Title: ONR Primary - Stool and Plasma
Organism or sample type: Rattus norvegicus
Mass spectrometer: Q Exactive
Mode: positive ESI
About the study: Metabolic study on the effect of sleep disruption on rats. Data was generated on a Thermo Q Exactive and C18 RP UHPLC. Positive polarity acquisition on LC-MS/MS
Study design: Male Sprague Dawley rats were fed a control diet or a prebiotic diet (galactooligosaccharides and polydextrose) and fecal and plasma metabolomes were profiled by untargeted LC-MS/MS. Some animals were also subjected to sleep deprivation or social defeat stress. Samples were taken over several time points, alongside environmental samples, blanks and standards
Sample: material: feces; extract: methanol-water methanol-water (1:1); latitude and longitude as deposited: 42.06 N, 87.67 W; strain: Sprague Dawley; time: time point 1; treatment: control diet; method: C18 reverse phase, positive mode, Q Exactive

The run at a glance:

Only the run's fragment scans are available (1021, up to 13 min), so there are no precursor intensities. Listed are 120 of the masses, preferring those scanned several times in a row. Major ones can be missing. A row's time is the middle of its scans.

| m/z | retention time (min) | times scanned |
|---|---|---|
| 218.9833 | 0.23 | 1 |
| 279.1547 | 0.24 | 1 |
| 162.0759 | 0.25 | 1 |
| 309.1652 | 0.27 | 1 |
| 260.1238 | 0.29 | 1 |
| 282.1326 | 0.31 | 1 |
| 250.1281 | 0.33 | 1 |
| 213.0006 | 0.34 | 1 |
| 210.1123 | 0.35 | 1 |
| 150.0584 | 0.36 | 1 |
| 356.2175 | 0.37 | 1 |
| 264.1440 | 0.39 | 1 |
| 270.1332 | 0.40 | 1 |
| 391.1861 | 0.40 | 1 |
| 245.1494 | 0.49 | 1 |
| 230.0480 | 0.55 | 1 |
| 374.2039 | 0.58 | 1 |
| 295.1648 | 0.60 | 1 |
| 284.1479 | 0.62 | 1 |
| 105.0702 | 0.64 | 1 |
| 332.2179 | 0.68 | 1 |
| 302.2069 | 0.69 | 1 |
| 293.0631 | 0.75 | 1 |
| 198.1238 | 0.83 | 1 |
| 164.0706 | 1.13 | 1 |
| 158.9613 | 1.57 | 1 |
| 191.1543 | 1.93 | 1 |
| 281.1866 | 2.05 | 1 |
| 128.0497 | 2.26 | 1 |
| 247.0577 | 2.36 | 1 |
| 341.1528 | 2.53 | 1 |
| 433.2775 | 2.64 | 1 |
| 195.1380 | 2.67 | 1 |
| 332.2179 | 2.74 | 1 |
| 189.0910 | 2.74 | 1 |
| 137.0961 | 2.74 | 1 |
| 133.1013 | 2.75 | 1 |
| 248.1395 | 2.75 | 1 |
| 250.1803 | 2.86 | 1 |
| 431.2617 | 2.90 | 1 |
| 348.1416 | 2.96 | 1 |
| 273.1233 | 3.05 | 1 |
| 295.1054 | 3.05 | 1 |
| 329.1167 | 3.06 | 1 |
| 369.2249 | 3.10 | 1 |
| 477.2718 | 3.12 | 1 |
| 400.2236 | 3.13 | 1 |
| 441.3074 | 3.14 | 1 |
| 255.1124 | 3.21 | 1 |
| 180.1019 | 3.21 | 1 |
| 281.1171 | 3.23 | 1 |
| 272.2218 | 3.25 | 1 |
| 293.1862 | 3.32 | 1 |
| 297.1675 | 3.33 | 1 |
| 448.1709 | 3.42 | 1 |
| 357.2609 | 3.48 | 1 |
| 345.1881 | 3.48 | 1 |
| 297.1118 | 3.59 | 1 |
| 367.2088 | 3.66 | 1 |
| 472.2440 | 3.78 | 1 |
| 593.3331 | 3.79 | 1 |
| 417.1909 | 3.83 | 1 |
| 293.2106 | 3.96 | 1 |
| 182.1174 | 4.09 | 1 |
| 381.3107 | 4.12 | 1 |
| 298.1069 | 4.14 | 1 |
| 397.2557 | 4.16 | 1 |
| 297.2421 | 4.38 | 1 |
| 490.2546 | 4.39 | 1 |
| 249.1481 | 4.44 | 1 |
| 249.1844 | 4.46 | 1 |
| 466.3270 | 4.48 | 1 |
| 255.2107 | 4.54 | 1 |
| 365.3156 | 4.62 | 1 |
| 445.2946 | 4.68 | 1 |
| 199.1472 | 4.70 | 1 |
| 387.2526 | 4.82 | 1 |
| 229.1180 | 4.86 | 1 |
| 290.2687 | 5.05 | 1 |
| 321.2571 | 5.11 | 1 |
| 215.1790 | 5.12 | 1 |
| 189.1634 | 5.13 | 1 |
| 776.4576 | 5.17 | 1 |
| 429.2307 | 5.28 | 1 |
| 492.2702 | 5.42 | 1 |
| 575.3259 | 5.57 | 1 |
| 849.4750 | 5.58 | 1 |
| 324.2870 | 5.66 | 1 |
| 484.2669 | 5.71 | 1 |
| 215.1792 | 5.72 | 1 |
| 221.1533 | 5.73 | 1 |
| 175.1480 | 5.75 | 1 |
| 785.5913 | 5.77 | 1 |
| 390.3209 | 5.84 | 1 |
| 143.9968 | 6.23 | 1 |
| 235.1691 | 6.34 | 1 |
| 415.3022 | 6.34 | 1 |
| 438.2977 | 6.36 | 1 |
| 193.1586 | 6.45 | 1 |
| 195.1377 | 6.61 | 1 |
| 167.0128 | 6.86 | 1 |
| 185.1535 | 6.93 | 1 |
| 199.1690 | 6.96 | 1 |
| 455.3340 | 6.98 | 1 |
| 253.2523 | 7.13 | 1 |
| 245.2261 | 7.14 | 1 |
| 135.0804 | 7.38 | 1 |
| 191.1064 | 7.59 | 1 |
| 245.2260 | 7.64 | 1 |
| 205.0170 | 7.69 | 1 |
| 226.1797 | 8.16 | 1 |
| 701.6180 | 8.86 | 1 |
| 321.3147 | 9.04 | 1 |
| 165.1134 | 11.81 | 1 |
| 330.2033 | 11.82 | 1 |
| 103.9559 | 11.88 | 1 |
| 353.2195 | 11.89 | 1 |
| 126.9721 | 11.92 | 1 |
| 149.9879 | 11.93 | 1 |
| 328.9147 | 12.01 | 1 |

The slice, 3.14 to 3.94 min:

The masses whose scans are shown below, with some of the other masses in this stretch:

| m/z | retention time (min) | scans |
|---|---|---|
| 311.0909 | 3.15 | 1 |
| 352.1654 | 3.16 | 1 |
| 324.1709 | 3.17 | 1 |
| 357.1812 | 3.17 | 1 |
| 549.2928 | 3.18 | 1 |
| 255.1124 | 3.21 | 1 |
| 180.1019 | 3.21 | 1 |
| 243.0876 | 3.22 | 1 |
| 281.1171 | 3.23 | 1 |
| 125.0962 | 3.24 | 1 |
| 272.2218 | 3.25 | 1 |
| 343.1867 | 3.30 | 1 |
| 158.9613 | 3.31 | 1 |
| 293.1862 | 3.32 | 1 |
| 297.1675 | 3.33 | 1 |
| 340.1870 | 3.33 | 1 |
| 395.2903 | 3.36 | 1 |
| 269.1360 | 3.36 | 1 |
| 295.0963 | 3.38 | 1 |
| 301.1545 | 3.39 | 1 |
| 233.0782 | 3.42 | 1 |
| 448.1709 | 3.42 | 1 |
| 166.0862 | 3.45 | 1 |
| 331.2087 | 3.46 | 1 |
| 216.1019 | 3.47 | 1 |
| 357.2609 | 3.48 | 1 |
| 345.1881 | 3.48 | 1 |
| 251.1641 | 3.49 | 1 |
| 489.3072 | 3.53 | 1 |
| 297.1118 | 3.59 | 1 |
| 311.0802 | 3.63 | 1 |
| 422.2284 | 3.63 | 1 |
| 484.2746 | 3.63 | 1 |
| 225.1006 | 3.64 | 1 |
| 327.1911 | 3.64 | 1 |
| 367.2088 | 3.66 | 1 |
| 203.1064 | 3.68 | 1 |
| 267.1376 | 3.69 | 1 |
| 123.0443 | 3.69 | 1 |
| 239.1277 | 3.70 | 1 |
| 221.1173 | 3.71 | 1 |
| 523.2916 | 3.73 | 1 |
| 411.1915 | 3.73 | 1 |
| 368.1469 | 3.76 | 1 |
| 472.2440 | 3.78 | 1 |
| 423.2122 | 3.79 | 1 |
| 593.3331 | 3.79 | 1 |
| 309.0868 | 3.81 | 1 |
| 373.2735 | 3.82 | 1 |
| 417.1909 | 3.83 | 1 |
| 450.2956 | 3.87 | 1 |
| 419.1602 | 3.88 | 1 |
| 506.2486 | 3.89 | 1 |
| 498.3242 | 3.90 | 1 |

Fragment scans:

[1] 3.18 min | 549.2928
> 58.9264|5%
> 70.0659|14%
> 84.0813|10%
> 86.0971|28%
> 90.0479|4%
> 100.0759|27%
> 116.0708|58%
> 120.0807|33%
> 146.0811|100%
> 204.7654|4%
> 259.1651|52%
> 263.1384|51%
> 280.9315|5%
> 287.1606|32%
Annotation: The ion is C27H41N4O8+. Estimated probability 0.98. Class: Carboxylic acids and derivatives.
Peak formulas, by exact mass: 70.0659 C4H8N+; 84.0813 C5H10N+; 86.0971 C5H12N+; 100.0759 C5H10NO+; 116.0708 C5H10NO2+; 120.0807 C8H10N+; 146.0811 C6H12NO3+; 259.1651 C12H23N2O4+; 287.1606 C13H23N2O5+

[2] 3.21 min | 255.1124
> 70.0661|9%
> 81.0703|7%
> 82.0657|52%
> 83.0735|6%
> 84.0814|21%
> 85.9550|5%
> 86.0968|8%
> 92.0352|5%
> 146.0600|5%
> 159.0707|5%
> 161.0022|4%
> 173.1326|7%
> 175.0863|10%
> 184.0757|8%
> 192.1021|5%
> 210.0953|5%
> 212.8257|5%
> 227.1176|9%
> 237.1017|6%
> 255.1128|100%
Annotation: Tentative composition C15H15N2O2+. Estimated probability 0.74.
Peak formulas, by exact mass: 70.0661 C4H8N+; 81.0703 C6H9+; 82.0657 C5H8N+; 84.0814 C5H10N+; 146.0600 C9H8NO+; 175.0863 C10H11N2O+ loss of C5H4O; 184.0757 C12H10NO+ loss of C3H5NO; 227.1176 C14H15N2O+ loss of CO; 237.1017 C15H13N2O+ loss of H2O; 255.1128 C15H15N2O2+ precursor

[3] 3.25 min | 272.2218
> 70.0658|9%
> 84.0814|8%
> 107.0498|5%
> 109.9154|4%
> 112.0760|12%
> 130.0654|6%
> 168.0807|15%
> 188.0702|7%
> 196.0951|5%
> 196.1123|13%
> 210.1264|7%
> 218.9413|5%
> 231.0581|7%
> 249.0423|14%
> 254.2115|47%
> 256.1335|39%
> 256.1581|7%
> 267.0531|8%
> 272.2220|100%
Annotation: The ion is C15H30NO3+.

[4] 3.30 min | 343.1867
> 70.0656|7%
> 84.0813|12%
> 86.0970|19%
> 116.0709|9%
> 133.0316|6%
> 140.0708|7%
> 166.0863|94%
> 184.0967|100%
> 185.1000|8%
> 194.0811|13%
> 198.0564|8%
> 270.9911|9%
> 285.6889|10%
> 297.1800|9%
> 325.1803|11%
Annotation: C16H27N2O6+; most likely C16H26N2O6 as [M+H]+. No structure assigned. Estimated probability 0.86.
Structure candidates for C16H26N2O6 [M+H]+, most likely first: CCC(C)C(NC(=O)C1CCCN1C(=O)CCCC(=O)O)C(=O)O (in silico), p=0.10; not listed, p=0.90
Peak formulas, by exact mass: 70.0656 C4H8N+; 84.0813 C5H10N+; 86.0970 C5H12N+; 116.0709 C5H10NO2+; 140.0708 C7H10NO2+; 166.0863 C9H12NO2+; 184.0967 C9H14NO3+; 194.0811 C10H12NO3+

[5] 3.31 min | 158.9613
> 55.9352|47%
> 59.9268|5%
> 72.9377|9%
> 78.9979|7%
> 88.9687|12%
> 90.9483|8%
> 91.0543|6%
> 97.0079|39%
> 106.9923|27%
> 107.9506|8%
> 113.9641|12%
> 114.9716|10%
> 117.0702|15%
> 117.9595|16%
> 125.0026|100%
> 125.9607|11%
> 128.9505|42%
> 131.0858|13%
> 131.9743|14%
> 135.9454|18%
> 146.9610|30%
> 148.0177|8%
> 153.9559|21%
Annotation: Reads as salt cluster ion. Estimated probability 0.80.

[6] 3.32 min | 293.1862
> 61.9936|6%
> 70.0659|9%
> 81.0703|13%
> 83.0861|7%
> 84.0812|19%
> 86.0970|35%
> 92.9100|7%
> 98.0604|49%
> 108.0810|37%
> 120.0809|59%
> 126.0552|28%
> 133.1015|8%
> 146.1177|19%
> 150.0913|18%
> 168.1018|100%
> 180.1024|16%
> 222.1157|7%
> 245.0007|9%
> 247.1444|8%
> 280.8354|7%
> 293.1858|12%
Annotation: C16H25N2O3+; most likely C16H24N2O3 as [M+H]+. No structure assigned. A better scan would help confirm this. Estimated probability 0.76.
Structure candidates for C16H24N2O3 [M+H]+, most likely first: COC(=O)C(CC(C)C)NC(=O)C(N)Cc1ccccc1, p=0.33; COC(=O)C(Cc1ccccc1)NC(=O)C(N)CC(C)C, p=0.05; not listed, p=0.62
Peak formulas, by exact mass: 70.0659 C4H8N+; 81.0703 C6H9+; 83.0861 C6H11+; 84.0812 C5H10N+; 86.0970 C5H12N+; 98.0604 C5H8NO+; 108.0810 C7H10N+; 120.0809 C8H10N+; 126.0552 C6H8NO2+; 133.1015 C10H13+; 146.1177 C7H16NO2+; 150.0913 C9H12NO+; 168.1018 C9H14NO2+; 180.1024 C10H14NO2+; 247.1444 C14H19N2O2+ loss of C2H6O; 293.1858 C16H25N2O3+ precursor

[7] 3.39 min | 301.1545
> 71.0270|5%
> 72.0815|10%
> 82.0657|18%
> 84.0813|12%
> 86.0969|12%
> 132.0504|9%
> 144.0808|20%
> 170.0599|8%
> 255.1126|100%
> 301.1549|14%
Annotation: The ion is C17H21N2O3+. Estimated probability 0.99.
Peak formulas, by exact mass: 72.0815 C4H10N+; 82.0657 C5H8N+; 84.0813 C5H10N+; 86.0969 C5H12N+; 144.0808 C10H10N+; 170.0599 C11H8NO+; 255.1126 C15H15N2O2+ loss of C2H6O; 301.1549 C17H21N2O3+ precursor

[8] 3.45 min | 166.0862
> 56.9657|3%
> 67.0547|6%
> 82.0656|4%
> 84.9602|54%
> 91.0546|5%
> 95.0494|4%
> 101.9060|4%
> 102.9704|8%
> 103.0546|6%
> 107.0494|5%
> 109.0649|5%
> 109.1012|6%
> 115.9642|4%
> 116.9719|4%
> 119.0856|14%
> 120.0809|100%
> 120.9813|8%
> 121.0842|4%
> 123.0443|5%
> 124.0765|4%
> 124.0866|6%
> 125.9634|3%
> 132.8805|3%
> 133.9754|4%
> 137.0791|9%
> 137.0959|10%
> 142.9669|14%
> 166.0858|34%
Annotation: C9H12NO2+; most likely C9H11NO2 as [M+H]+. No structure assigned. Estimated probability 0.96.
Structure candidates for C9H8O2 [M+NH4]+, most likely first: Cinnamic acid, O=C(O)C=Cc1ccccc1, p=0.11; not listed, p=0.89
Peak formulas, by exact mass: 67.0547 C5H7+ loss of C4H5NO2; 82.0656 C5H8N+ loss of C4H4O2; 91.0546 C7H7+ loss of C2H5NO2; 103.0546 C8H7+ loss of CH5NO2; 107.0494 C7H7O+ loss of C2H5NO; 109.0649 C7H9O+ loss of C2H3NO; 120.0809 C8H10N+ loss of CH2O2; 123.0443 C7H7O2+ loss of C2H5N; 124.0765 C7H10NO+ loss of C2H2O; 166.0858 C9H12NO2+ precursor

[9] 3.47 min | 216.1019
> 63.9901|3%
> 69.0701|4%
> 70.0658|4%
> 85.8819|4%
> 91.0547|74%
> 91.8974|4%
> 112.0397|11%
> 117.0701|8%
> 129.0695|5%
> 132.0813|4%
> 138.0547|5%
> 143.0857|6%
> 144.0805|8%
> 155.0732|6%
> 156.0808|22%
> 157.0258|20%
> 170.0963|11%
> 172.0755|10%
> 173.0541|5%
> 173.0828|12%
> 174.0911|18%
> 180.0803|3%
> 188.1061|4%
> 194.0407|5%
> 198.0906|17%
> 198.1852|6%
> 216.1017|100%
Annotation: The ion is C13H14NO2+. Estimated probability 0.99.
Peak formulas, by exact mass: 69.0701 C5H9+; 70.0658 C4H8N+; 91.0547 C7H7+; 112.0397 C5H6NO2+; 117.0701 C9H9+ loss of C4H5NO2; 129.0695 C10H9+ loss of C3H5NO2; 132.0813 C9H10N+ loss of C4H4O2; 138.0547 C7H8NO2+ loss of C6H6; 143.0857 C11H11+ loss of C2H3NO2; 144.0805 C10H10N+ loss of C3H4O2; 156.0808 C11H10N+ loss of C2H4O2; 170.0963 C12H12N+ loss of CH2O2; 172.0755 C11H10NO+ loss of C2H4O; 174.0911 C11H12NO+ loss of C2H2O; 180.0803 C13H10N+ loss of 2 H2O; 216.1017 C13H14NO2+ precursor

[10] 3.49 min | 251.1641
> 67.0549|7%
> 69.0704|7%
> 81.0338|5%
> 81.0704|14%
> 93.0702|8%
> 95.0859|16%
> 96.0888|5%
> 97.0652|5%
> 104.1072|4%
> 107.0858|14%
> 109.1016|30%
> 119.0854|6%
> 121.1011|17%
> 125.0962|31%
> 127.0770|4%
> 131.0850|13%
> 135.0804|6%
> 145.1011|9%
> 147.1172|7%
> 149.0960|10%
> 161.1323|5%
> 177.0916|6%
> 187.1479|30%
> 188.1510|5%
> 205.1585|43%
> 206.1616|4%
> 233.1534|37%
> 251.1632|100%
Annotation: C15H23O3+; most likely C15H22O3 as [M+H]+. No structure assigned. Estimated probability 0.92.
Peak formulas, by exact mass: 67.0549 C5H7+; 69.0704 C5H9+; 81.0338 C5H5O+; 81.0704 C6H9+; 93.0702 C7H9+; 95.0859 C7H11+; 97.0652 C6H9O+; 107.0858 C8H11+; 109.1016 C8H13+; 119.0854 C9H11+; 121.1011 C9H13+; 125.0962 C8H13O+; 131.0850 C10H11+; 135.0804 C9H11O+; 145.1011 C11H13+; 147.1172 C11H15+; 149.0960 C10H13O+; 161.1323 C12H17+ loss of C3H6O3; 177.0916 C11H13O2+ loss of C4H10O; 187.1479 C14H19+ loss of CH2O2 + H2O; 205.1585 C14H21O+ loss of CH2O2; 233.1534 C15H21O2+ loss of H2O; 251.1632 C15H23O3+ precursor

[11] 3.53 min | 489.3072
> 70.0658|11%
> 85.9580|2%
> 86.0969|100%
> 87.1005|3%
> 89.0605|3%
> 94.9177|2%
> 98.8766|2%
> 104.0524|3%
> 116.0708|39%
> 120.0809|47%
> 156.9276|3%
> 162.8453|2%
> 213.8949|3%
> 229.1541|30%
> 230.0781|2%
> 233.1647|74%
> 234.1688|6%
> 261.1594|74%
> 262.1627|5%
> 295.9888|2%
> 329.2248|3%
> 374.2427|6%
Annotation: C26H41N4O5+; most likely C26H40N4O5 as [M+H]+. No structure assigned. Estimated probability 0.99. Class: Polypeptides.
Structure candidates for C26H40N4O5 [M+H]+, most likely first: CCC(C)C(N)C(=O)NC(Cc1ccccc1)C(=O)NC(C(=O)N1CCCC1C(=O)O)C(C)CC (in silico), p=0.09; CCC(C)C(N)C(=O)NC(Cc1ccccc1)C(=O)NC(CC(C)C)C(=O)N1CCCC1C(=O)O (in silico), p=0.03; CCC(C)C(NC(=O)C(Cc1ccccc1)NC(=O)C(N)CC(C)C)C(=O)N1CCCC1C(=O)O (in silico), p=0.03; not listed, p=0.85
Peak formulas, by exact mass: 70.0658 C4H8N+; 86.0969 C5H12N+; 116.0708 C5H10NO2+; 120.0809 C8H10N+; 233.1647 C14H21N2O+; 261.1594 C15H21N2O2+

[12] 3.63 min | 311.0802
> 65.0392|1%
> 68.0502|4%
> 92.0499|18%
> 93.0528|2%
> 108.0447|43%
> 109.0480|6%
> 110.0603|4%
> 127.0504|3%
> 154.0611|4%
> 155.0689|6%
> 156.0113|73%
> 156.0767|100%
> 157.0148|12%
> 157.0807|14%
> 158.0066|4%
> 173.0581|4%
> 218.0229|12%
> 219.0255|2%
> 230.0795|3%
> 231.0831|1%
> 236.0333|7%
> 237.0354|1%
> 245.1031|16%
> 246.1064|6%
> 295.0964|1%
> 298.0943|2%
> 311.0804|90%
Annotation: [M+H]+ of C12H14N4O4S, probably Sulfadimethoxine, COc1cc(NS(=O)(=O)c2ccc(N)cc2)nc(OC)n1. Estimated probability 0.79. Class: Benzene and substituted derivatives.
Structure candidates for C12H14N4O4S [M+H]+, most likely first: Sulfadimethoxine, COc1cc(NS(=O)(=O)c2ccc(N)cc2)nc(OC)n1, p=0.79; sulphamoprine, COc1cc(OC)nc(NS(=O)(=O)c2ccc(N)cc2)n1, p=0.09; Sulfadoxine, COc1ncnc(NS(=O)(=O)c2ccc(N)cc2)c1OC, p=0.05; not listed, p=0.07
Peak formulas, by exact mass: 68.0502 C4H6N+; 92.0499 C6H6N+ (*c1ccc(N)cc1); 108.0447 C6H6NO+; 110.0603 C6H8NO+; 156.0113 C6H6NO2S+ (*S(=O)(=O)c1ccc(N)cc1); 156.0767 C6H10N3O2+ (*Nc1cc(OC)nc(OC)n1); 218.0229 C6H8N3O4S+ (*S(=O)(=O)Nc1cc(OC)nc(OC)n1); 245.1031 C12H13N4O2+ loss of H2O2S; 311.0804 C12H15N4O4S+ precursor

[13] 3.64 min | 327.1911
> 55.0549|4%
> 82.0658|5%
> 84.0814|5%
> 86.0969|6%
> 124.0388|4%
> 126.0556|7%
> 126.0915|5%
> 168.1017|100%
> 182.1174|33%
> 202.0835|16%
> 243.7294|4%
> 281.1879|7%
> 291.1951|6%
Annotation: Tentative composition C16H27N2O5+. Estimated probability 0.72.
Peak formulas, by exact mass: 55.0549 C4H7+; 82.0658 C5H8N+; 84.0814 C5H10N+; 86.0969 C5H12N+; 126.0556 C6H8NO2+; 126.0915 C7H12NO+; 168.1017 C9H14NO2+; 182.1174 C10H16NO2+

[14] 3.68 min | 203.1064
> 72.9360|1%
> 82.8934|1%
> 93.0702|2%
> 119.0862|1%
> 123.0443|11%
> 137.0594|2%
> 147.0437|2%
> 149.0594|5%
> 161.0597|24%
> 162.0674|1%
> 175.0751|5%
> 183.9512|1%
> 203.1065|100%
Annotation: The ion is C13H15O2+. May be an in-source fragment. Estimated probability 0.99.
Peak formulas, by exact mass: 93.0702 C7H9+; 119.0862 C9H11+ loss of C4H4O2; 123.0443 C7H7O2+ loss of C6H8; 137.0594 C8H9O2+ loss of C5H6; 147.0437 C9H7O2+ loss of C4H8; 149.0594 C9H9O2+ loss of C4H6; 161.0597 C10H9O2+ loss of C3H6; 175.0751 C11H11O2+ loss of C2H4; 203.1065 C13H15O2+ precursor

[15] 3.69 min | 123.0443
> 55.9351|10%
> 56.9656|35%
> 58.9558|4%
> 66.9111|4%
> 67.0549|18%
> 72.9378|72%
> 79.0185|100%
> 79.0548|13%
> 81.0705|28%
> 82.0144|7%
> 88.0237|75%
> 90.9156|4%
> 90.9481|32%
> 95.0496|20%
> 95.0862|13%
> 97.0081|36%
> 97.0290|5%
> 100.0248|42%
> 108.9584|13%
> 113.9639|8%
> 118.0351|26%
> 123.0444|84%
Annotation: C7H7O2+; most likely C7H6O2 as [M+H]+. No structure assigned.

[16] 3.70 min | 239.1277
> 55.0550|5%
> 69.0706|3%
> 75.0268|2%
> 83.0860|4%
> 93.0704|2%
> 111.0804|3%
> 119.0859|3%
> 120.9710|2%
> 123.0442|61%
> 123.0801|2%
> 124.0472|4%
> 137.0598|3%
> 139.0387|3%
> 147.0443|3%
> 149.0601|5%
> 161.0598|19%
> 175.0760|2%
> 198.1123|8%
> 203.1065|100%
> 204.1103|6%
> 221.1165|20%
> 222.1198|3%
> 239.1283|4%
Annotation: C13H19O4+; most likely C13H18O4 as [M+H]+. No structure assigned. Estimated probability 0.93.
Structure candidates for C13H18O4 [M+H]+, most likely first: 7-(3,5-dihydroxyphenyl)heptanoic acid, O=C(O)CCCCCCc1cc(O)cc(O)c1 (in silico), p=0.19; not listed, p=0.81
Peak formulas, by exact mass: 55.0550 C4H7+; 123.0442 C7H7O2+; 149.0601 C9H9O2+ loss of C4H10O2; 161.0598 C10H9O2+; 203.1065 C13H15O2+ loss of 2 H2O; 239.1283 C13H19O4+ precursor

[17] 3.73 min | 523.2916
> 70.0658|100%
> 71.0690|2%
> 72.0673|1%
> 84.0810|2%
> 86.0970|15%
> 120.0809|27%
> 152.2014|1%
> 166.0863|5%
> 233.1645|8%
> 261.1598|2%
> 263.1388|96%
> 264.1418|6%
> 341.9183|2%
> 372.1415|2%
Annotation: The ion is C29H39N4O5+. Estimated probability 0.99.
Peak formulas, by exact mass: 70.0658 C4H8N+; 86.0970 C5H12N+; 120.0809 C8H10N+; 166.0863 C9H12NO2+; 233.1645 C14H21N2O+; 263.1388 C14H19N2O3+

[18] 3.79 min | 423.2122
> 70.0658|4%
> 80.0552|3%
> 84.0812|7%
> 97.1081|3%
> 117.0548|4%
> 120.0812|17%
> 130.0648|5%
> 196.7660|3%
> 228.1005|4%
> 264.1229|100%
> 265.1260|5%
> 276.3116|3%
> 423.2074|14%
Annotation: C21H31N2O7+; most likely C21H30N2O7 as [M+H]+. No structure assigned. Estimated probability 0.94. Class: Carboxylic acids and derivatives.
Structure candidates for C21H30N2O7 [M+H]+, most likely first: CC(C)CC(NC(=O)C(Cc1ccccc1)NC(CCCC(=O)O)C(=O)O)C(=O)O (in silico), p=0.10; CCC(C)C(NC(=O)C(Cc1ccccc1)NC(CCCC(=O)O)C(=O)O)C(=O)O (in silico), p=0.04; not listed, p=0.86
Peak formulas, by exact mass: 84.0812 C5H10N+; 120.0812 C8H10N+; 130.0648 C9H8N+; 264.1229 C14H18NO4+

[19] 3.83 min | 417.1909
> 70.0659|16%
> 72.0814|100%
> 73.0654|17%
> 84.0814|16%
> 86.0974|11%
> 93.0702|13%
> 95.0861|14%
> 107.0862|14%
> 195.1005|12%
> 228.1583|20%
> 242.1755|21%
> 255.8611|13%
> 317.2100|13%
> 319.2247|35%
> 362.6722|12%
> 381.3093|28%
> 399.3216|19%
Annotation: By mass alone: 107.0862 C8H11+, 95.0861 C7H11+, 93.0702 C7H9+, 84.0814 C5H10N+, 73.0654 C4H9O+, 72.0814 C4H10N+. Often a marker: 84.0814 (lysine or pipecolate immonium); isomers are possible. Formula: undetermined. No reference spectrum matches.

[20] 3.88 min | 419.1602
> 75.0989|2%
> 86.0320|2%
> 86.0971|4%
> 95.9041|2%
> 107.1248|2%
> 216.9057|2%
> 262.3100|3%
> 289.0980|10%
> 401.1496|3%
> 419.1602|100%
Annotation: The ion is C19H28N2NaO5S+. A better scan would help confirm this.

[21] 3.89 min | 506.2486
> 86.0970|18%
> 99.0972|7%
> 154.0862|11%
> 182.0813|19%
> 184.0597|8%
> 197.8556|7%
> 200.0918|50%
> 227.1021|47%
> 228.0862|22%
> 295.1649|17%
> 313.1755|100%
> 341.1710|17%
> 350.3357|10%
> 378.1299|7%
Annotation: By mass alone: 154.0862 C8H12NO2+, 86.0970 C5H12N+. Often a marker: 86.0970 (leucine or isoleucine immonium); isomers are possible. Formula: undetermined. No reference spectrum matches.

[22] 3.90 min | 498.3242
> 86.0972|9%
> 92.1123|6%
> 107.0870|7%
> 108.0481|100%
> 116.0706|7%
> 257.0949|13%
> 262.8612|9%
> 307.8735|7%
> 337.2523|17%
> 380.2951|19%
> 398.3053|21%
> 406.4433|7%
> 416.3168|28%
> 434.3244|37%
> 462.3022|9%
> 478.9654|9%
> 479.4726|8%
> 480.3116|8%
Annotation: C27H48NO5S+; most likely C27H47NO5S as [M+H]+. No structure assigned. Estimated probability 0.88. Class: Steroids and steroid derivatives. A better scan would help confirm this.
Structure candidates for C27H47NO5S [M+H]+, most likely first: CC(CCC(=O)NCCS(C)=O)C1CCC2C3C(O)CC4CC(O)CCC4(C)C3CC(O)C12C, p=0.12; CC(CCC(=O)NCCS(C)=O)C1CCC2C3C(O)C(O)C4CC(O)CCC4(C)C3CCC12C (in silico), p=0.06; not listed, p=0.82
Peak formulas, by exact mass: 86.0972 C5H12N+; 108.0481 C3H10NOS+; 116.0706 C5H10NO2+; 337.2523 C24H33O+; 380.2951 C26H38NO+; 398.3053 C26H40NO2+; 416.3168 C26H42NO3+

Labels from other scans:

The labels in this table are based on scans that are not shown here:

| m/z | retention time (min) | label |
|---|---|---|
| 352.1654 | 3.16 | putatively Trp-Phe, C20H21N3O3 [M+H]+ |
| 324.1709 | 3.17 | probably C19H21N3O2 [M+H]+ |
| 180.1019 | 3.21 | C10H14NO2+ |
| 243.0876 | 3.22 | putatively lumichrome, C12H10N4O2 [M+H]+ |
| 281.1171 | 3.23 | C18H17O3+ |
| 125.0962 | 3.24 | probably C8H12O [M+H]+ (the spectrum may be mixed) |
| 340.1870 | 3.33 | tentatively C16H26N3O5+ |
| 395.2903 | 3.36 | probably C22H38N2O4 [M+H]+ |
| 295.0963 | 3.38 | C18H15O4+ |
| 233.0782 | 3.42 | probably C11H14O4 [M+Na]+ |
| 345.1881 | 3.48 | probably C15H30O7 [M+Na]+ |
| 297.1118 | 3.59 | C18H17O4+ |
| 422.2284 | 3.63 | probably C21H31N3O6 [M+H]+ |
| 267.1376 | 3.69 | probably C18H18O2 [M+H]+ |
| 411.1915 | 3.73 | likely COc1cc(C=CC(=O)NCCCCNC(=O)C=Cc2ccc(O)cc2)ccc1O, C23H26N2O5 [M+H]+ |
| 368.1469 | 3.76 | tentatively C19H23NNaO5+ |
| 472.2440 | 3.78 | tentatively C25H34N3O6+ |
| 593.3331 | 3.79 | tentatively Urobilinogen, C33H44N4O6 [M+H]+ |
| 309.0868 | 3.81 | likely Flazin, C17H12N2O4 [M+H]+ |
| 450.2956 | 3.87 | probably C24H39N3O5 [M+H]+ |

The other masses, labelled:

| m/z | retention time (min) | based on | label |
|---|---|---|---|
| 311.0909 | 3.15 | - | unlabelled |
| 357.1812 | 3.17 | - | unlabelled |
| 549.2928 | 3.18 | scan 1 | C27H41N4O8+ |
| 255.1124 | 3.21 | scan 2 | tentatively C15H15N2O2+ |
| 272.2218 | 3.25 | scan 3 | probably C15H30NO3+ |
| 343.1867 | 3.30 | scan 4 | probably C16H26N2O6 [M+H]+ |
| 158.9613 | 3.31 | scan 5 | probably a salt cluster ion |
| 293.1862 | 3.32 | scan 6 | probably C16H24N2O3 [M+H]+ |
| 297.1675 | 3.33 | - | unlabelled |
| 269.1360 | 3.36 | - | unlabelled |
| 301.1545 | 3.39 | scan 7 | C17H21N2O3+ |
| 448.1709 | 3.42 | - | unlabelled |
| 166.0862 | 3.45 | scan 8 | probably C9H11NO2 [M+H]+ |
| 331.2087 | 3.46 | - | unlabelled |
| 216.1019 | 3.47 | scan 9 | C13H14NO2+ |
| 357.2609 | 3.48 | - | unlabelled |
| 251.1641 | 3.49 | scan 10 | probably C15H22O3 [M+H]+ |
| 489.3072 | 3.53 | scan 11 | probably C26H40N4O5 [M+H]+ |
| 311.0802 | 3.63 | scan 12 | likely Sulfadimethoxine, C12H14N4O4S [M+H]+, often an added standard |
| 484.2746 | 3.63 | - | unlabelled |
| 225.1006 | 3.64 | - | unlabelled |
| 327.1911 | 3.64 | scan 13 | tentatively C16H27N2O5+ |
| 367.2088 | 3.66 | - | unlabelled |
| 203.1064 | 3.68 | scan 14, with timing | probably [M+H-2H2O]+ of the molecule that gives 239.1277 (C13H18O4) |
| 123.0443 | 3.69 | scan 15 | probably C7H6O2 [M+H]+ |
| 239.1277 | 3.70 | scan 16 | probably C13H18O4 [M+H]+ |
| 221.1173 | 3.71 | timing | probably [M+H-H2O]+ of the molecule that gives 239.1277 (C13H18O4) |
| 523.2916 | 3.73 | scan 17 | C29H39N4O5+ |
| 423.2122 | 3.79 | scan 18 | probably C21H30N2O7 [M+H]+ |
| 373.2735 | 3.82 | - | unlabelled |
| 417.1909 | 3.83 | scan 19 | unlabelled |
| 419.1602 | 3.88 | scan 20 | probably C19H28N2NaO5S+ |
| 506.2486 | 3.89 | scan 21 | unlabelled |
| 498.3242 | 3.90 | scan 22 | probably C27H47NO5S [M+H]+ |

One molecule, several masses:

- At 3.70 min, 3 masses probably come from one molecule, C13H18O4: 239.1277 [M+H]+, 221.1173 [M+H-H2O]+ and 203.1064 [M+H-2H2O]+.